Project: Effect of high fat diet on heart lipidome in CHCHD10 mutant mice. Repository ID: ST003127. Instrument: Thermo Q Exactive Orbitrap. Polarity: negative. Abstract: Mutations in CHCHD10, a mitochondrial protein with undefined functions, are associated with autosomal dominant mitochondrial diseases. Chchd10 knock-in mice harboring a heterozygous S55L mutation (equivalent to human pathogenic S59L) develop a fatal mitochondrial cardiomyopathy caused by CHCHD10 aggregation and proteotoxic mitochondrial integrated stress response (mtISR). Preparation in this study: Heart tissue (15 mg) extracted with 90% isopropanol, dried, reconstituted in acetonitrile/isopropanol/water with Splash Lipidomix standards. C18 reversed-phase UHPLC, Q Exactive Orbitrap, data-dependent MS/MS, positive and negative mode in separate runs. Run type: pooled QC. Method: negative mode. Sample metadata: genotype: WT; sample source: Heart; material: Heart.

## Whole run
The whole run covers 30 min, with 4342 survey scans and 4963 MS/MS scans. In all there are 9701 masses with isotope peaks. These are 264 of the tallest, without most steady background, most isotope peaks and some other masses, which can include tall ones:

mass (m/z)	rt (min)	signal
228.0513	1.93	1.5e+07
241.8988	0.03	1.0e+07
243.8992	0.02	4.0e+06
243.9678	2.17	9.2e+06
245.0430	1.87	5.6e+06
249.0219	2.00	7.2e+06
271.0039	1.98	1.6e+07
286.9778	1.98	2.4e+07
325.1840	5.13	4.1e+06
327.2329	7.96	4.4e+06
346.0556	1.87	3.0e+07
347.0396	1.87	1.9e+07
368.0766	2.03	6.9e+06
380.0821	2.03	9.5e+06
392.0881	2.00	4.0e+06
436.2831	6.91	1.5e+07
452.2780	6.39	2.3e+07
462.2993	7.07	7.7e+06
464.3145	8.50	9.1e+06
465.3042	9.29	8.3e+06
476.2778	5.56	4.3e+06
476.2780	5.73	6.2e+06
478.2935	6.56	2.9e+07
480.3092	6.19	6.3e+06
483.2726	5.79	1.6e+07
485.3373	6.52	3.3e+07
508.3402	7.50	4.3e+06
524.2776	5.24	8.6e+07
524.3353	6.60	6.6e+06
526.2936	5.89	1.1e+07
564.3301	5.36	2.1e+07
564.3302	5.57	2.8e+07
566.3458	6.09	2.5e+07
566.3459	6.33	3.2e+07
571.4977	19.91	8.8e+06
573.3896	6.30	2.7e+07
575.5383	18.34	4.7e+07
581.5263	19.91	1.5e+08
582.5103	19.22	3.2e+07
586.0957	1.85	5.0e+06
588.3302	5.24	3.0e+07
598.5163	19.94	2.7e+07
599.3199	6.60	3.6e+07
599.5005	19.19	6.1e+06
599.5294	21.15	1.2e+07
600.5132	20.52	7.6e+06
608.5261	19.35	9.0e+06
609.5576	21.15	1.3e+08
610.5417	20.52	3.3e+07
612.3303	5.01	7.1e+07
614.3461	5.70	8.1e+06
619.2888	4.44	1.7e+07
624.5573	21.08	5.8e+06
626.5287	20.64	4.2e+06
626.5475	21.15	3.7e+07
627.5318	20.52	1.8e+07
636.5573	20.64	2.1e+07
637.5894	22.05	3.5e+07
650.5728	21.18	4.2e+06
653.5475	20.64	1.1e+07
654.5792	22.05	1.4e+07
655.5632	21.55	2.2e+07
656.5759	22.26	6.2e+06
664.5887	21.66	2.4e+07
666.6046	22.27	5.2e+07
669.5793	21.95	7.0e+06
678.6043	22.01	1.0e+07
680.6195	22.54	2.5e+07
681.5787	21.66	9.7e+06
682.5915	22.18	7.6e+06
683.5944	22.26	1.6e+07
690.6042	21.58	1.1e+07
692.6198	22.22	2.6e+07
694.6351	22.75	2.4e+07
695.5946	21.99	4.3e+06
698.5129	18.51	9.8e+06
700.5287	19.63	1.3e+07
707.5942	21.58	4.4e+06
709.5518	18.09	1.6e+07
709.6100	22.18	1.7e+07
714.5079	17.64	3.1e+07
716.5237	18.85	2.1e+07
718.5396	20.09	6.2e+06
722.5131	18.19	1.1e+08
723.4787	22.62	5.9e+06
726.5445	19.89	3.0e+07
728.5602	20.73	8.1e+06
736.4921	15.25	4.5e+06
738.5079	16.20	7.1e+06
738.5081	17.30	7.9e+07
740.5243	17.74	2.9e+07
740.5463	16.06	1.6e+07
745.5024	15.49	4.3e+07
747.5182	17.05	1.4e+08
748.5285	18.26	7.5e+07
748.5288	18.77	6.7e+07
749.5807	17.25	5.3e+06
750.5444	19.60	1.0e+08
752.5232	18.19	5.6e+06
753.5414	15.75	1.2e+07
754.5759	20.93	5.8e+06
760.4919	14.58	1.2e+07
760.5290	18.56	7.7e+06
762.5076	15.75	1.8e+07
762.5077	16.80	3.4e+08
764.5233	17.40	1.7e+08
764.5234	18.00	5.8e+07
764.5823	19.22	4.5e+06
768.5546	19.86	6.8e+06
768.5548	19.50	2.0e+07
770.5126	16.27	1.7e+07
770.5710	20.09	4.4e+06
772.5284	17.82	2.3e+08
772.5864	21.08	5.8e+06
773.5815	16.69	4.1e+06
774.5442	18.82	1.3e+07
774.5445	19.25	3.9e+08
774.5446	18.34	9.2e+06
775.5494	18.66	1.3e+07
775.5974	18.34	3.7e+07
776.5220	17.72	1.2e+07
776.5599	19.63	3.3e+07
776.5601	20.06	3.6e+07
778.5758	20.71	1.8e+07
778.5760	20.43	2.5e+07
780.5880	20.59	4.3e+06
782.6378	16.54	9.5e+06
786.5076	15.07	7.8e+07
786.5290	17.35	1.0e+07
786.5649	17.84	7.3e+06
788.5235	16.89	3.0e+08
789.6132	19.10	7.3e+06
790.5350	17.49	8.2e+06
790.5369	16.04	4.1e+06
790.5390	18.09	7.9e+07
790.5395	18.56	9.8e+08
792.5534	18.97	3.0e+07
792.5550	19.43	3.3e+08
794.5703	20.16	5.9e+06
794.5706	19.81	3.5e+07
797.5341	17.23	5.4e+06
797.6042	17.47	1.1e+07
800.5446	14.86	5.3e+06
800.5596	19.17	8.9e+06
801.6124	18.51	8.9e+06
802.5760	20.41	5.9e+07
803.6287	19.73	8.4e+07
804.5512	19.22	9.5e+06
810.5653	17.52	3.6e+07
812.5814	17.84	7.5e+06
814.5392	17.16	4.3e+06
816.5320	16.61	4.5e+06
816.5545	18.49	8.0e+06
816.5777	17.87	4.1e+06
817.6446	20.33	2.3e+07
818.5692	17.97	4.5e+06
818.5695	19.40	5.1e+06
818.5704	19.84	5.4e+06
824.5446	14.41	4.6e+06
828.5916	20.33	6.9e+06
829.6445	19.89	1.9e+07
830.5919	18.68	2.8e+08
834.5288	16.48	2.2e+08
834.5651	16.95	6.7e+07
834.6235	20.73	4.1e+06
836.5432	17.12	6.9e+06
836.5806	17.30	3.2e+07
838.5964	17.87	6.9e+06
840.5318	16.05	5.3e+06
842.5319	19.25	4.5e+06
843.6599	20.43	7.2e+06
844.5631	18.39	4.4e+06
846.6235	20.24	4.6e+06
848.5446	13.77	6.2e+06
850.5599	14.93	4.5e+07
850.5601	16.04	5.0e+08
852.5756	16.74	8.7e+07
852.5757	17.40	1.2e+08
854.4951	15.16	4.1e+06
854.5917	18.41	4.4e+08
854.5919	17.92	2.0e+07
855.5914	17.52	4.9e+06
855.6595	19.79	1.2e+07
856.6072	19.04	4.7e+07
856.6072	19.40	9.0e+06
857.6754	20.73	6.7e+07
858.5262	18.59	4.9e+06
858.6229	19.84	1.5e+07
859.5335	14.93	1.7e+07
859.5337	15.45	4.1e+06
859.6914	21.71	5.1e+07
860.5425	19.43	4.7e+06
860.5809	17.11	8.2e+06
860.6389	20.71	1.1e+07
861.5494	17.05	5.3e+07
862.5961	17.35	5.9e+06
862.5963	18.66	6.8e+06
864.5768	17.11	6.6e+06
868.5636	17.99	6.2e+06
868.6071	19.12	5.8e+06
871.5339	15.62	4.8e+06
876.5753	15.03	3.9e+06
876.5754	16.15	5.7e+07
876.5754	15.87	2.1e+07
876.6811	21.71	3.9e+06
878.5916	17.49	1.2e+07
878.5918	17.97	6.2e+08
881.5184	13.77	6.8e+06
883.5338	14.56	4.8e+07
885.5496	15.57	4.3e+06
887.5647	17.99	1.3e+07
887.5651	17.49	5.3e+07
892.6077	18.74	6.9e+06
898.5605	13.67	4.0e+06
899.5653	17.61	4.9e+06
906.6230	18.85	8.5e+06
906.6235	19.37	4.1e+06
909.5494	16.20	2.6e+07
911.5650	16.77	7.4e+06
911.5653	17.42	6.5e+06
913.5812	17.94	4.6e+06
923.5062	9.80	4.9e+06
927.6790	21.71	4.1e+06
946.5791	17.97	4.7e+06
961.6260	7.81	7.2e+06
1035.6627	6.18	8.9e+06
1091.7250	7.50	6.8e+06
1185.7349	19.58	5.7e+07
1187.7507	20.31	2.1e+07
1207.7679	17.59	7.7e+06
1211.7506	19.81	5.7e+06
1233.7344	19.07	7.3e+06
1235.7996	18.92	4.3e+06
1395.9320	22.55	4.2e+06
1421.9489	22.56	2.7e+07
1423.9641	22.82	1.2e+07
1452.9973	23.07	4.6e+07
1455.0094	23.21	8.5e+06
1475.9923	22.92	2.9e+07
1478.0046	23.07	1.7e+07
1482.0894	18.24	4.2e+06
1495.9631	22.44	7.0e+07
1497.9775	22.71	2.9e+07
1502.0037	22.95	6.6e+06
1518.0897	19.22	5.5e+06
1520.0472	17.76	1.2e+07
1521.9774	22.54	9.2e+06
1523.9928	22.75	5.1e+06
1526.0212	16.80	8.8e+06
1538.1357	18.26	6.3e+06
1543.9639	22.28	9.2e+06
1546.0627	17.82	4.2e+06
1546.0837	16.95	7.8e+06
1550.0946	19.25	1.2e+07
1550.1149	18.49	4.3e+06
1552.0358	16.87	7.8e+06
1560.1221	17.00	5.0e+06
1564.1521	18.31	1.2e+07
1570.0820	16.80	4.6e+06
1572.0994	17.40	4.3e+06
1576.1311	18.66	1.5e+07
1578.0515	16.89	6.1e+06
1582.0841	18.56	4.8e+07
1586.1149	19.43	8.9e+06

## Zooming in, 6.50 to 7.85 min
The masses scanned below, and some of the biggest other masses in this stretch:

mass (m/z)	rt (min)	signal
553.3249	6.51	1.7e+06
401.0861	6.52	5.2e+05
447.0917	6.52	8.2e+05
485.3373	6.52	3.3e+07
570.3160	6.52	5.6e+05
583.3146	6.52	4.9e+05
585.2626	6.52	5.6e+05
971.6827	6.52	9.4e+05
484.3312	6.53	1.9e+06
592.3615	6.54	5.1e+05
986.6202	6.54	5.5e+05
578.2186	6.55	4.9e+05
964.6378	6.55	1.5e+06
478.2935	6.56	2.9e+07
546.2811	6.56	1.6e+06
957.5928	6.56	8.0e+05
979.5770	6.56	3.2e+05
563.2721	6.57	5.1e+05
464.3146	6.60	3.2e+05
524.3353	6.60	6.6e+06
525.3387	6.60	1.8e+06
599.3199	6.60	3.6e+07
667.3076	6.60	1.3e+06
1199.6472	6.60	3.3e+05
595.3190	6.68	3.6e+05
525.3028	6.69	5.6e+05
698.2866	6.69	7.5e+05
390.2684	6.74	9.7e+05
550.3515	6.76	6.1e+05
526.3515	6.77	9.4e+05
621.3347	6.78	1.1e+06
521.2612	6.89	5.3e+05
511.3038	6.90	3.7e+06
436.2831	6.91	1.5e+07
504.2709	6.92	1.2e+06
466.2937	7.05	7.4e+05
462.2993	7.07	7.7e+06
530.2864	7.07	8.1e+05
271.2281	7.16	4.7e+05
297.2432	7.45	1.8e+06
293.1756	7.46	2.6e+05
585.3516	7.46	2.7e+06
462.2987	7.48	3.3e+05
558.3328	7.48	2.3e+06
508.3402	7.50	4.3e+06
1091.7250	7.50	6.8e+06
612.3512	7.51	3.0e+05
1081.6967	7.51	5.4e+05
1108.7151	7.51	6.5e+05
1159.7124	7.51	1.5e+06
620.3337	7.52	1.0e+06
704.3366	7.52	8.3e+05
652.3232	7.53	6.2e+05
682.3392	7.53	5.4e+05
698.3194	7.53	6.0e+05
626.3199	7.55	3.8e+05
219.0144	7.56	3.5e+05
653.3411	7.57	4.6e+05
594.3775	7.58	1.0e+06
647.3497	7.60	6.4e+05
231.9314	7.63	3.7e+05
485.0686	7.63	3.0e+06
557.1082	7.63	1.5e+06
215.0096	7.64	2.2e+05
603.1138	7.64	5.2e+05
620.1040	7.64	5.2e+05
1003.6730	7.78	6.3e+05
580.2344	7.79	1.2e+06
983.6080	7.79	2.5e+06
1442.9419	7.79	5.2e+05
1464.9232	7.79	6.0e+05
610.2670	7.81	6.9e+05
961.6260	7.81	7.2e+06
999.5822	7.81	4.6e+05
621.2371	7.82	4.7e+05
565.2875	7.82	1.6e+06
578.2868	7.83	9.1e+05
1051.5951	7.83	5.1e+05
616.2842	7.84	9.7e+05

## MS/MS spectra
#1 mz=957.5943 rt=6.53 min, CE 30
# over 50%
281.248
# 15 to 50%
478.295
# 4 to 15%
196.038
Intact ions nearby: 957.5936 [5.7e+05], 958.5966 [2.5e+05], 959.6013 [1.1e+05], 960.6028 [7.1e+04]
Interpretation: Tentative composition C46H91N2O14P2-.
Fragment ions: m/z 196.038 C5H11NO5P-; m/z 281.248 C18H33O2-; m/z 478.295 C23H45NO7P-

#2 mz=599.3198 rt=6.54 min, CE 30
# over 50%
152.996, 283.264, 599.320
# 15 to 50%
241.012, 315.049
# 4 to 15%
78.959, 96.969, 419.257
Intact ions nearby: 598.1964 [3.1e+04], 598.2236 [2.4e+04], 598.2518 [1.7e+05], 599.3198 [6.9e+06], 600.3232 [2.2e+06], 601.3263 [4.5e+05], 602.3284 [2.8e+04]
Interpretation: LPI 18:0, C27H53O12P, [M-H]-; lysophosphatidylinositol by its class-specific fragments.
Fragment ions: m/z 78.959 O3P-; m/z 96.969 H2O4P-; m/z 152.996 C3H6O5P-; m/z 241.012 C6H10O8P-; m/z 283.264 C18H35O2-; m/z 315.049 C9H16O10P-; m/z 419.257 C21H40O6P-; m/z 599.320 C27H52O12P- precursor

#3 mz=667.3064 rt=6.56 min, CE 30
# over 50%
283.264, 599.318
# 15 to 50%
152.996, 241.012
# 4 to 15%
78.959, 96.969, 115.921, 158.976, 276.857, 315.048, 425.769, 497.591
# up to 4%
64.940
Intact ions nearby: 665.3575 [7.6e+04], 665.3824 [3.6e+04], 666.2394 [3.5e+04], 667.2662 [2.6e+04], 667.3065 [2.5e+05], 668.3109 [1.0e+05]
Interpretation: Comes out with scan 2, and together they fit one molecule, C27H53O12P, as [M-H]- there and [M-H+HCOONa]- here. Likely the lipid LPI 18:0 (C27H53O12P, [M-H+HCOONa]-). Another ion of the same compound would help confirm this.
Fragment ions: m/z 78.959 O3P-; m/z 96.969 H2O4P-; m/z 283.264 C18H35O2-

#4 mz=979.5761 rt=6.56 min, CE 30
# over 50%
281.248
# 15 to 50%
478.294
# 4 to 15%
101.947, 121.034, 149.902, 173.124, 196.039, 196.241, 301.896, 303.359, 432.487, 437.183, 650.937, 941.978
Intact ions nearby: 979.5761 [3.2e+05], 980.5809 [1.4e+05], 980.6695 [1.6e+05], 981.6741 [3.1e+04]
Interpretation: Tentative composition C46H90N2NaO14P2-. Another ion of the same compound would help confirm this.
Fragment ions: m/z 281.248 C18H33O2-

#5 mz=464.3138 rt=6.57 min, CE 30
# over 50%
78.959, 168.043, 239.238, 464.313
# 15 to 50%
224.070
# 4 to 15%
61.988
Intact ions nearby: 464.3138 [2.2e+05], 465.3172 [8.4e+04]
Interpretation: Tentative composition C23H47NO6P-. Another ion of the same compound would help confirm this.
Fragment ions: m/z 78.959 O3P-; m/z 168.043 C4H11NO4P-; m/z 224.070 C7H15NO5P-; m/z 239.238 C16H31O-; m/z 464.313 C23H47NO6P- precursor

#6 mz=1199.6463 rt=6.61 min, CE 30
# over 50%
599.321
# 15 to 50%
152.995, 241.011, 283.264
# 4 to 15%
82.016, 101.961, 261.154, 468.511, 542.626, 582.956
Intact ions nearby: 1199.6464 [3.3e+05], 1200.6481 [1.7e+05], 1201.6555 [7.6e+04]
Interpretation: Elutes with scan 2, and together they fit one molecule, C27H53O12P, as [M-H]- there and [2M-H]- here. So this ion is probably C54H105O24P2-.

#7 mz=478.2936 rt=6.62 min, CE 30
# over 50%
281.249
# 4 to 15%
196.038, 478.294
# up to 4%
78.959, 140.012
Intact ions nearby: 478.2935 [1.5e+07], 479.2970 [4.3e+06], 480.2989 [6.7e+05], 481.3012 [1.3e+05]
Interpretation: lysophosphatidylethanolamine; LPE 18:1; C23H46NO7P; [M-H]-.
Fragment ions: m/z 196.038 C5H11NO5P-; m/z 281.249 C18H33O2-; m/z 478.294 C23H45NO7P- precursor

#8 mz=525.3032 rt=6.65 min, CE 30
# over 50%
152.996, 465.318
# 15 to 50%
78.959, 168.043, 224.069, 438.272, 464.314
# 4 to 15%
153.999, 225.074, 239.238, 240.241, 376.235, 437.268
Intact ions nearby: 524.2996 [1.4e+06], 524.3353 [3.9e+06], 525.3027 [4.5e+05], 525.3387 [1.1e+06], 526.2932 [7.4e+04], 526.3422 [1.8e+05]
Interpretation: Composition C24H47NO9P-; not identified further. Likely class: Glycerophospholipids. The selected precursor is its M+1 isotope peak. The spectrum may be mixed.

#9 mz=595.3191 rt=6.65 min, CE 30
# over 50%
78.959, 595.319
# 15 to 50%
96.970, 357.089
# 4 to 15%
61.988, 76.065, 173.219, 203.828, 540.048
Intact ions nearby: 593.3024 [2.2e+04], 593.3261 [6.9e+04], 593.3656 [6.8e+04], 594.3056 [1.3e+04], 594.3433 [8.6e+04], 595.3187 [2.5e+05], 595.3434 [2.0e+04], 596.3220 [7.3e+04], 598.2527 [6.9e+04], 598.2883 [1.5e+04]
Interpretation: [M-H]- of C27H53N2O8PS; a weak lead is hexadecanoyl-4'-phosphopantetheine, CCCCCCCCCCCCCCCC(=O)SCCNC(=O)CCNC(=O)C(O)C(C)(C)COP(=O)(O)O or something close to it.
Fragment ions: m/z 78.959 O3P-; m/z 96.970 H2O4P-; m/z 357.089 C11H22N2O7PS-; m/z 595.319 C27H52N2O8PS- precursor

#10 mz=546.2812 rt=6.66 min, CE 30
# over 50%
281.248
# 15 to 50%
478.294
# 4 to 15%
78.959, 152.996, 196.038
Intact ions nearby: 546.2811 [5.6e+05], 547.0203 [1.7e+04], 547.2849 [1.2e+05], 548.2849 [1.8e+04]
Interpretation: Comes out with scan 7, and the two masses fit one molecule, C23H46NO7P, as [M-H]- there and [M-H+HCOONa]- here. A weak lead: LPE 18:1, C23H46NO7P, [M-H+HCOONa]-. Another ion of the same compound would help confirm this.
Fragment ions: m/z 78.959 O3P-; m/z 281.248 C18H33O2-; m/z 478.294 C23H45NO7P- (loss of CHNaO2)

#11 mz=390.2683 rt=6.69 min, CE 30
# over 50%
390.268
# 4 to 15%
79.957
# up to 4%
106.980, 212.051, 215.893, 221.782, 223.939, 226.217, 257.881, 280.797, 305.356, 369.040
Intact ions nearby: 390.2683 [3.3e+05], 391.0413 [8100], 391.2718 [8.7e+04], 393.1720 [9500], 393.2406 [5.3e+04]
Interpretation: Likely Tau-C18:0, CCCCCCCCCCCCCCCCCC(=O)NCCS(=O)(=O)O or a close isomer (C20H41NO4S, [M-H]-).

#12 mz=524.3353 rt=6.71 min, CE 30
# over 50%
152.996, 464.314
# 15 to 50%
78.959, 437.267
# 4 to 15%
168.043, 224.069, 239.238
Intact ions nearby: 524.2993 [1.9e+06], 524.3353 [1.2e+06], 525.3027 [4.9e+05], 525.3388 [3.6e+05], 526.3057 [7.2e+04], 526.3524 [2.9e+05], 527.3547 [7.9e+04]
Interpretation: Tentative composition C25H51NO8P-. The spectrum may be mixed.
Fragment ions: m/z 78.959 O3P-; m/z 152.996 C3H6O5P-; m/z 168.043 C4H11NO4P-; m/z 224.069 C7H15NO5P-; m/z 239.238 C16H31O-; m/z 437.267 C21H42O7P- (loss of C4H9NO); m/z 464.314 C23H47NO6P- (loss of C2H4O2)

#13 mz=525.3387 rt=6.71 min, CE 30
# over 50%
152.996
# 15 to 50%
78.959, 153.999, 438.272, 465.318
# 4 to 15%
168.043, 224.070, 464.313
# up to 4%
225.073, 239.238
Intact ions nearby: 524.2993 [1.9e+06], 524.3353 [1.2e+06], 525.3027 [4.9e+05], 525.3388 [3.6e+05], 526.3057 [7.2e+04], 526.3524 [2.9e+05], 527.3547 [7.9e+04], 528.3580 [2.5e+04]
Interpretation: Tentative composition C25H51NO8P-. The selected precursor is its M+1 isotope peak. The spectrum may be mixed.

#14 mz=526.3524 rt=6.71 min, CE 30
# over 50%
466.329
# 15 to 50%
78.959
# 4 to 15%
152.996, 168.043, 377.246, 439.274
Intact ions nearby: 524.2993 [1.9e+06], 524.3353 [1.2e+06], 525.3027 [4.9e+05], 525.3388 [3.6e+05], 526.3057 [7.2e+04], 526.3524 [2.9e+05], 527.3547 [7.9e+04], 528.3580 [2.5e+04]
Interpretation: A weak lead: LPC O-16:0, C24H52NO6P, [M+HCOO]-.
Fragment ions: m/z 78.959 O3P-; m/z 152.996 C3H6O5P-; m/z 168.043 C4H11NO4P-; m/z 377.246 C19H38O5P-; m/z 466.329 C23H49NO6P- (loss of C2H4O2)

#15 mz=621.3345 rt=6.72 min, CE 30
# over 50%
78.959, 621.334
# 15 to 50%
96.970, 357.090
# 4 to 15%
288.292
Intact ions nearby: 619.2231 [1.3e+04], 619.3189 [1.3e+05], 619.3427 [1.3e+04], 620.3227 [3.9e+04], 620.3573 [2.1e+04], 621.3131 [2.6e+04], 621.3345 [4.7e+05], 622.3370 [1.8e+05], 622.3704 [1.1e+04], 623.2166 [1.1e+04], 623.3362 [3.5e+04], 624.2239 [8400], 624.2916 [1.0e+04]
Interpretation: Likely formula C29H55N2O8PS ([M-H]-, ion C29H54N2O8PS-).
Fragment ions: m/z 78.959 O3P-; m/z 96.970 H2O4P-; m/z 357.090 C11H22N2O7PS-; m/z 621.334 C29H54N2O8PS- precursor
Ranked candidates for C29H55N2O8PS [M-H]-: CCCCCCCCC=CCCCCCCCC(=O)SCCNC(=O)CCNC(=O)C(O)C(C)(C)COP(=O)(O)O (48%); CCCCCCCCC=CCCCCCCCC(=O)OC(C(=O)NCCC(=O)NCCS)C(C)(C)COP(=O)(O)O (in silico) (4%); something else (48%)

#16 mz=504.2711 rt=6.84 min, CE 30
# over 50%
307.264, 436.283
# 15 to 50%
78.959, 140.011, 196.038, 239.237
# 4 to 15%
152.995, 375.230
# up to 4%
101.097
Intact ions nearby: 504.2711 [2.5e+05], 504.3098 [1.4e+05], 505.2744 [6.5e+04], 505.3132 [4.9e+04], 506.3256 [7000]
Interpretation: Likely the lipid LPE O-16:1 (C21H44NO6P, [M-H+HCOONa]-). Another ion of the same compound would help confirm this.
Fragment ions: m/z 78.959 O3P-; m/z 239.237 C16H31O-; m/z 307.264 C20H35O2-; m/z 375.230 C19H36O5P-; m/z 436.283 C21H43NO6P- (loss of CHNaO2)

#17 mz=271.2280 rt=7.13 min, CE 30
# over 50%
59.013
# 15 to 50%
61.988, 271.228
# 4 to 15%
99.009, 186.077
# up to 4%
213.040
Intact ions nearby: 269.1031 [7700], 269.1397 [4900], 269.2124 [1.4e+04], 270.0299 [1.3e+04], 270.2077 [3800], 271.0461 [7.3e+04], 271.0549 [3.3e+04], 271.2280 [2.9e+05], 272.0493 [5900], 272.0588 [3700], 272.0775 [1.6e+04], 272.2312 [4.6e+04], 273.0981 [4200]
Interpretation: Tentative composition C16H31O3-. Likely class: Fatty Acyls.
Fragment ions: m/z 59.013 C2H3O2-; m/z 271.228 C16H31O3- precursor

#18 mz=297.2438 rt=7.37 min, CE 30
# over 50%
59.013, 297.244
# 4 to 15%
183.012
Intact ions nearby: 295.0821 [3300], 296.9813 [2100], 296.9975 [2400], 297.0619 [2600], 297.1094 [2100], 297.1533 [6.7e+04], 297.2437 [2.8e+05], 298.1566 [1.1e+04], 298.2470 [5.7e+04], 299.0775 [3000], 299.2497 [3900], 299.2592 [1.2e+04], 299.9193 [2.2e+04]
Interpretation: Composition C18H33O3-; not identified further.
Fragment ions: m/z 59.013 C2H3O2-; m/z 297.244 C18H33O3- precursor

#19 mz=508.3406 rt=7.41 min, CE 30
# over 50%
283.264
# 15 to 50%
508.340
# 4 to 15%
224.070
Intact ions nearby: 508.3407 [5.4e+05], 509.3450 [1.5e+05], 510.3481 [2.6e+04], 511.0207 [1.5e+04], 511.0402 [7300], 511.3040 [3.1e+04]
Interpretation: Composition C25H51NO7P-; not identified further.
Fragment ions: m/z 224.070 C7H15NO5P-; m/z 283.264 C18H35O2-; m/z 508.340 C25H51NO7P- precursor

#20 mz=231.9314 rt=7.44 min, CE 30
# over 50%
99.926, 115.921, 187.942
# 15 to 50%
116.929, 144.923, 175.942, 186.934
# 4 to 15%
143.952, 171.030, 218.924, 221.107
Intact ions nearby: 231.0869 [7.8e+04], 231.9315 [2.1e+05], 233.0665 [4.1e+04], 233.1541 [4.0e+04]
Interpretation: Reads as inorganic or metal-containing ion.

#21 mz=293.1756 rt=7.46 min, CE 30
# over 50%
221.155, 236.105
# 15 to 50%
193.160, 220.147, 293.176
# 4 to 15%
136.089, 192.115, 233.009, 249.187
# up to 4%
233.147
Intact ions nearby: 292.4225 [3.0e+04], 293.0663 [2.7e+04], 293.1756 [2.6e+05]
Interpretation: Likely CC(C)(C)C1=CC(O)(CCC(=O)O)C=C(C(C)(C)C)C1=O or a close isomer (C17H26O4, [M-H]-).
Fragment ions: m/z 193.160 C13H21O-; m/z 220.147 C14H20O2-•; m/z 221.155 C14H21O2- (loss of C3H4O2); m/z 236.105 C13H16O4-•; m/z 249.187 C16H25O2- (loss of CO2); m/z 293.176 C17H25O4- precursor
Ranked candidates for C17H26O4 [M-H]-: CC(C)(C)C1=CC(O)(CCC(=O)O)C=C(C(C)(C)C)C1=O (44%); something else (56%)

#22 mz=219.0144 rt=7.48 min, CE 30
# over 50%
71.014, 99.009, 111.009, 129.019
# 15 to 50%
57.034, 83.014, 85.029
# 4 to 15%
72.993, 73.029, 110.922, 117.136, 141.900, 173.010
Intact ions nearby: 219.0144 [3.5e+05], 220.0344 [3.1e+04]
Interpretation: Composition C7H7O8-; not identified further.
Fragment ions: m/z 57.034 C3H5O-; m/z 71.014 C3H3O2-; m/z 72.993 C2HO3-; m/z 73.029 C3H5O2-; m/z 83.014 C4H3O2-; m/z 85.029 C4H5O2-; m/z 99.009 C4H3O3-; m/z 111.009 C5H3O3-; m/z 129.019 C5H5O4- (loss of C2H2O4); m/z 173.010 C6H5O6- (loss of CH2O2)

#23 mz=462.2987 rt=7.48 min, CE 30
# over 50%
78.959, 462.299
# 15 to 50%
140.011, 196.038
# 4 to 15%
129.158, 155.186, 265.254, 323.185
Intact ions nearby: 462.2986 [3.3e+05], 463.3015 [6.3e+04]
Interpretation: Likely formula C23H46NO6P ([M-H]-, ion C23H45NO6P-).
Fragment ions: m/z 78.959 O3P-; m/z 140.011 C2H7NO4P-; m/z 196.038 C5H11NO5P-; m/z 265.254 C18H33O-; m/z 462.299 C23H45NO6P- precursor

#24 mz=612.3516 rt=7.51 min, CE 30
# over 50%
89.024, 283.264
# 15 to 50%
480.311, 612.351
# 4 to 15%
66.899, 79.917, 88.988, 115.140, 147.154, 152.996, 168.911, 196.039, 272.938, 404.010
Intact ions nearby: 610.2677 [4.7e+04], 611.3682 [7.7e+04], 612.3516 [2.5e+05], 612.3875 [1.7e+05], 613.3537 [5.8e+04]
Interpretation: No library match. Ranked ion formulas (unconfirmed): C28H55NO11P-, score 0.75. Under C28H55NO11P-: peaks explained: 480.311 C23H47NO7P-, 283.264 C18H35O2-, 196.039 C5H11NO5P-, 152.996 C3H6O5P-, 89.024 C3H5O3-, 88.988 C2HO4-.

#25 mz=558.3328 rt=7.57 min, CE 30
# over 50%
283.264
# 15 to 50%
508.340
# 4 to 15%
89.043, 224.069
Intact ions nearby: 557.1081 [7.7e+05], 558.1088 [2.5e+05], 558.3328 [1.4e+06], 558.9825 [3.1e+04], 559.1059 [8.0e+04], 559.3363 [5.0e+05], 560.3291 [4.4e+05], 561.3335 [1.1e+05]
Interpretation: Likely the lipid LPC 18:0 (C26H54NO7P, [M+Cl]-).
Fragment ions: m/z 283.264 C18H35O2-

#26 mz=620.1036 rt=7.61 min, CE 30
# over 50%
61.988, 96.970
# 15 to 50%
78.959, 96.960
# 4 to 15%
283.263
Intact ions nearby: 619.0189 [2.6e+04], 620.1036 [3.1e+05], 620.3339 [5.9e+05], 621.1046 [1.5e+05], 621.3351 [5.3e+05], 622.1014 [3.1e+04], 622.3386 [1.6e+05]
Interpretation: Reads as inorganic or metal-containing ion. The spectrum may be mixed.

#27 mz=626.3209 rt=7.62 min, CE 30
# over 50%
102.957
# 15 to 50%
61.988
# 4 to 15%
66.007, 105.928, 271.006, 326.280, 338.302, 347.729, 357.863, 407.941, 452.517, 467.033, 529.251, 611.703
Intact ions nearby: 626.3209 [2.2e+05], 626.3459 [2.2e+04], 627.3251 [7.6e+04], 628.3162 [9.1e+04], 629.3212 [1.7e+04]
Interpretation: Tentative composition C27H55ClNNaO9P-. Another ion of the same compound would help confirm this.

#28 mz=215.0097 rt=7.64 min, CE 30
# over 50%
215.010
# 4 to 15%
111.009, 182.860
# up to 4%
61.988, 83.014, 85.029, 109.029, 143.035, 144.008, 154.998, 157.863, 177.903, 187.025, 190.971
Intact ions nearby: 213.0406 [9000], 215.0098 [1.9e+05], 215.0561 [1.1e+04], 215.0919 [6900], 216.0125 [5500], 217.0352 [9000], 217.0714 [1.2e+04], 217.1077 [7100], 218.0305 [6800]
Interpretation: Tentative composition C10H3N2O4-.

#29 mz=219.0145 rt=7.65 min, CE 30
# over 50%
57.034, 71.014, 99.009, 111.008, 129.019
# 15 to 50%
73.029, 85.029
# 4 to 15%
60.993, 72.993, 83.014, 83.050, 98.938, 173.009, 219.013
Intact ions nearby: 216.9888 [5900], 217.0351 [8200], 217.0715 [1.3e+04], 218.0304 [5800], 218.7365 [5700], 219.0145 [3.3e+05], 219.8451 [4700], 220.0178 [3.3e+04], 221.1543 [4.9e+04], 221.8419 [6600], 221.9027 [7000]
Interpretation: Composition C7H7O8-; not identified further.
Fragment ions: m/z 57.034 C3H5O-; m/z 60.993 CHO3-; m/z 71.014 C3H3O2-; m/z 72.993 C2HO3-; m/z 73.029 C3H5O2-; m/z 83.014 C4H3O2-; m/z 85.029 C4H5O2-; m/z 99.009 C4H3O3-; m/z 111.008 C5H3O3-; m/z 129.019 C5H5O4- (loss of C2H2O4); m/z 173.009 C6H5O6- (loss of CH2O2); m/z 219.013 C7H7O8- precursor

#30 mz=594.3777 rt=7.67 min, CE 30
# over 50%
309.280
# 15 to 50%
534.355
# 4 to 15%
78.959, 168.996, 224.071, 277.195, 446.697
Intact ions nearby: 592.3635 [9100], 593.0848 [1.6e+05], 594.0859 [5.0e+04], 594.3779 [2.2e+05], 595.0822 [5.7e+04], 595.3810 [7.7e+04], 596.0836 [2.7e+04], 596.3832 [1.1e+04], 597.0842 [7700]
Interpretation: Fragments are those of a lysophosphatidylcholine. Mass fits LPC 20:1, C28H56NO7P, as [M+HCOO]-.
Fragment ions: m/z 78.959 O3P-; m/z 309.280 C20H37O2-; m/z 534.355 C27H53NO7P- (loss of C2H4O2)

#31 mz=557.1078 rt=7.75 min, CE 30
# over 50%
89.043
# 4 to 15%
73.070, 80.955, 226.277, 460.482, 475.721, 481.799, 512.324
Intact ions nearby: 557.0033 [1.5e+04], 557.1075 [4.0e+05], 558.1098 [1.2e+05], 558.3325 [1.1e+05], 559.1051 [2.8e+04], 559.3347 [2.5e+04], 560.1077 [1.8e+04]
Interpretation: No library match. Ranked ion formulas (unconfirmed): C22H25N2O13S-, score 0.44.

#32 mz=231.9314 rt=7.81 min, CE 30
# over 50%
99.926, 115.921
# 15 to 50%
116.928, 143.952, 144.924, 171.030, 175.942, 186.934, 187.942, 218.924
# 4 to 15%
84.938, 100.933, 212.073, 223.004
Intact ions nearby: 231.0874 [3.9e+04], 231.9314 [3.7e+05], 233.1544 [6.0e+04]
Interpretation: Reads as inorganic or metal-containing ion.

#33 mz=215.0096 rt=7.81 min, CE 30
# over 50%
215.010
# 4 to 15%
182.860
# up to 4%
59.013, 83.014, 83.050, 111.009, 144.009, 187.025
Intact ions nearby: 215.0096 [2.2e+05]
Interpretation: Tentative composition C10H3N2O4-.

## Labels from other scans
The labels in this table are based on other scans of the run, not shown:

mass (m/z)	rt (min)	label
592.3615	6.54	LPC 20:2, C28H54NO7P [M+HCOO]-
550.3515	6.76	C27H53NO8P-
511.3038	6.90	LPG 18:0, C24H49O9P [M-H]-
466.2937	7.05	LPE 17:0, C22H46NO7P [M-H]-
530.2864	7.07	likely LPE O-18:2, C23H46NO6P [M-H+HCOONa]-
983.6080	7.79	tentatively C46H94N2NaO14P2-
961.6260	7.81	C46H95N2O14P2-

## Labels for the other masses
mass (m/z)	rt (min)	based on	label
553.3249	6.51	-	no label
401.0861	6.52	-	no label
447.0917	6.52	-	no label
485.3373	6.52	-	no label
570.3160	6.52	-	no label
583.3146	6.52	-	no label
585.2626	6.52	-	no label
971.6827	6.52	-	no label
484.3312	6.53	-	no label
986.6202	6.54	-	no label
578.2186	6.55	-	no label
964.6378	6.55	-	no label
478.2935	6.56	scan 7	LPE 18:1, C23H46NO7P [M-H]-
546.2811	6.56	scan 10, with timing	probably [M-H+HCOONa]- of the molecule that gives 478.2935 (LPE 18:1)
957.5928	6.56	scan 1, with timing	probably [2M-H]- of the molecule that gives 478.2935 (LPE 18:1)
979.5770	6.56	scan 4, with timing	probably [2M+Na-2H]- of the molecule that gives 478.2935 (LPE 18:1)
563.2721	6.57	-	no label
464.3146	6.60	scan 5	tentatively C23H47NO6P-
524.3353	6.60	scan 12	tentatively C25H51NO8P- (the spectrum may be mixed)
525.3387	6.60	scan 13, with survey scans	probably an isotope peak of 524.3353
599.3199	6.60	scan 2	LPI 18:0, C27H53O12P [M-H]-
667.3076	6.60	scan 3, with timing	probably [M-H+HCOONa]- of the molecule that gives 599.3199 (LPI 18:0)
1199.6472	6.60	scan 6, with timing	probably [2M-H]- of the molecule that gives 599.3199 (LPI 18:0)
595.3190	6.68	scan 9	tentatively hexadecanoyl-4'-phosphopantetheine or an isomer, C27H53N2O8PS [M-H]-
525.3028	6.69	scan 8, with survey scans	probably an isotope peak of 524.2994
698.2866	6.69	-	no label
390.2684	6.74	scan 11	likely Tau-C18:0 or an isomer, C20H41NO4S [M-H]-
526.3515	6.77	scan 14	tentatively LPC O-16:0, C24H52NO6P [M+HCOO]-
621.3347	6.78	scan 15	probably C29H55N2O8PS [M-H]-
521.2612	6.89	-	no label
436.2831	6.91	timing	probably [M-H]- of the molecule that gives 504.2709 (likely LPE O-16:1)
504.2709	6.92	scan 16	likely LPE O-16:1, C21H44NO6P [M-H+HCOONa]-
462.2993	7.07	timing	probably [M-H]- of the molecule that gives 530.2864 (likely LPE O-18:2)
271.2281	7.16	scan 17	tentatively C16H31O3-
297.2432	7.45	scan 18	C18H33O3-
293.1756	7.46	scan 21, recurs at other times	likely CC(C)(C)C1=CC(O)(CCC(=O)O)C=C(C(C)(C)C)C1=O or an isomer, C17H26O4 [M-H]-, usually a lab contaminant (perhaps background, or a peak's tail)
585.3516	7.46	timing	probably [M+NO3]- of the molecule that gives 558.3328 (likely LPC 18:0)
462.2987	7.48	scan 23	probably C23H46NO6P [M-H]-
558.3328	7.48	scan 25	likely LPC 18:0, C26H54NO7P [M+Cl]-
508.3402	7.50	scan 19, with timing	C25H51NO7P-, probably an in-source fragment of the molecule that gives 558.3328 (likely LPC 18:0)
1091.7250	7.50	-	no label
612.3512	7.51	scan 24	no label
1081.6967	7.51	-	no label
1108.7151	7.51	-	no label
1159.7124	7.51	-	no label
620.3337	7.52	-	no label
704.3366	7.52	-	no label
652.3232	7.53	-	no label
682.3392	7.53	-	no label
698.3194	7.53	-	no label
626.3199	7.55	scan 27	tentatively C27H55ClNNaO9P-
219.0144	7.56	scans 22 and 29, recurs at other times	C7H7O8- (perhaps background, or a peak's tail)
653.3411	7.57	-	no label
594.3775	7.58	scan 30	LPC 20:1, C28H56NO7P [M+HCOO]-
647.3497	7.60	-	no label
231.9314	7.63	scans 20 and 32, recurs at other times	probably an inorganic or metal-containing ion (perhaps background, or a peak's tail)
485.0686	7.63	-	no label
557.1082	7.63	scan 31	no label
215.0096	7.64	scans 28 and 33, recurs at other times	tentatively C10H3N2O4- (perhaps background, or a peak's tail)
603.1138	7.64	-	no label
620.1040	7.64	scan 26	probably an inorganic or metal-containing ion
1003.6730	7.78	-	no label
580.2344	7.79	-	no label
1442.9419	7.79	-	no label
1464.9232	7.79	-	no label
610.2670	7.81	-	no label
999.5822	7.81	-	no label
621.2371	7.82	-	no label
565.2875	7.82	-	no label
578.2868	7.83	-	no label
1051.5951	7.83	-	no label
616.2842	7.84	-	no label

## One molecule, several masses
- At 6.56 min, 4 masses probably come from one molecule, LPE 18:1 (C23H46NO7P): 478.2935 [M-H]-, 546.2811 [M-H+HCOONa]-, 957.5928 [2M-H]- and 979.5770 [2M+Na-2H]-.
- At 6.60 min, 3 masses probably come from one molecule, LPI 18:0 (C27H53O12P): 599.3199 [M-H]-, 667.3076 [M-H+HCOONa]- and 1199.6472 [2M-H]-.
- At 6.92 min, 2 masses probably come from one molecule, likely LPE O-16:1 (C21H44NO6P): 504.2709 [M-H+HCOONa]- and 436.2831 [M-H]-.
- At 7.07 min, 2 masses probably come from one molecule, likely LPE O-18:2 (C23H46NO6P): 530.2864 [M-H+HCOONa]- and 462.2993 [M-H]-.
- At 7.48 min, 3 masses probably come from one molecule, likely LPC 18:0 (C26H54NO7P): 558.3328 [M+Cl]-, 585.3516 [M+NO3]- and 508.3402 fragment.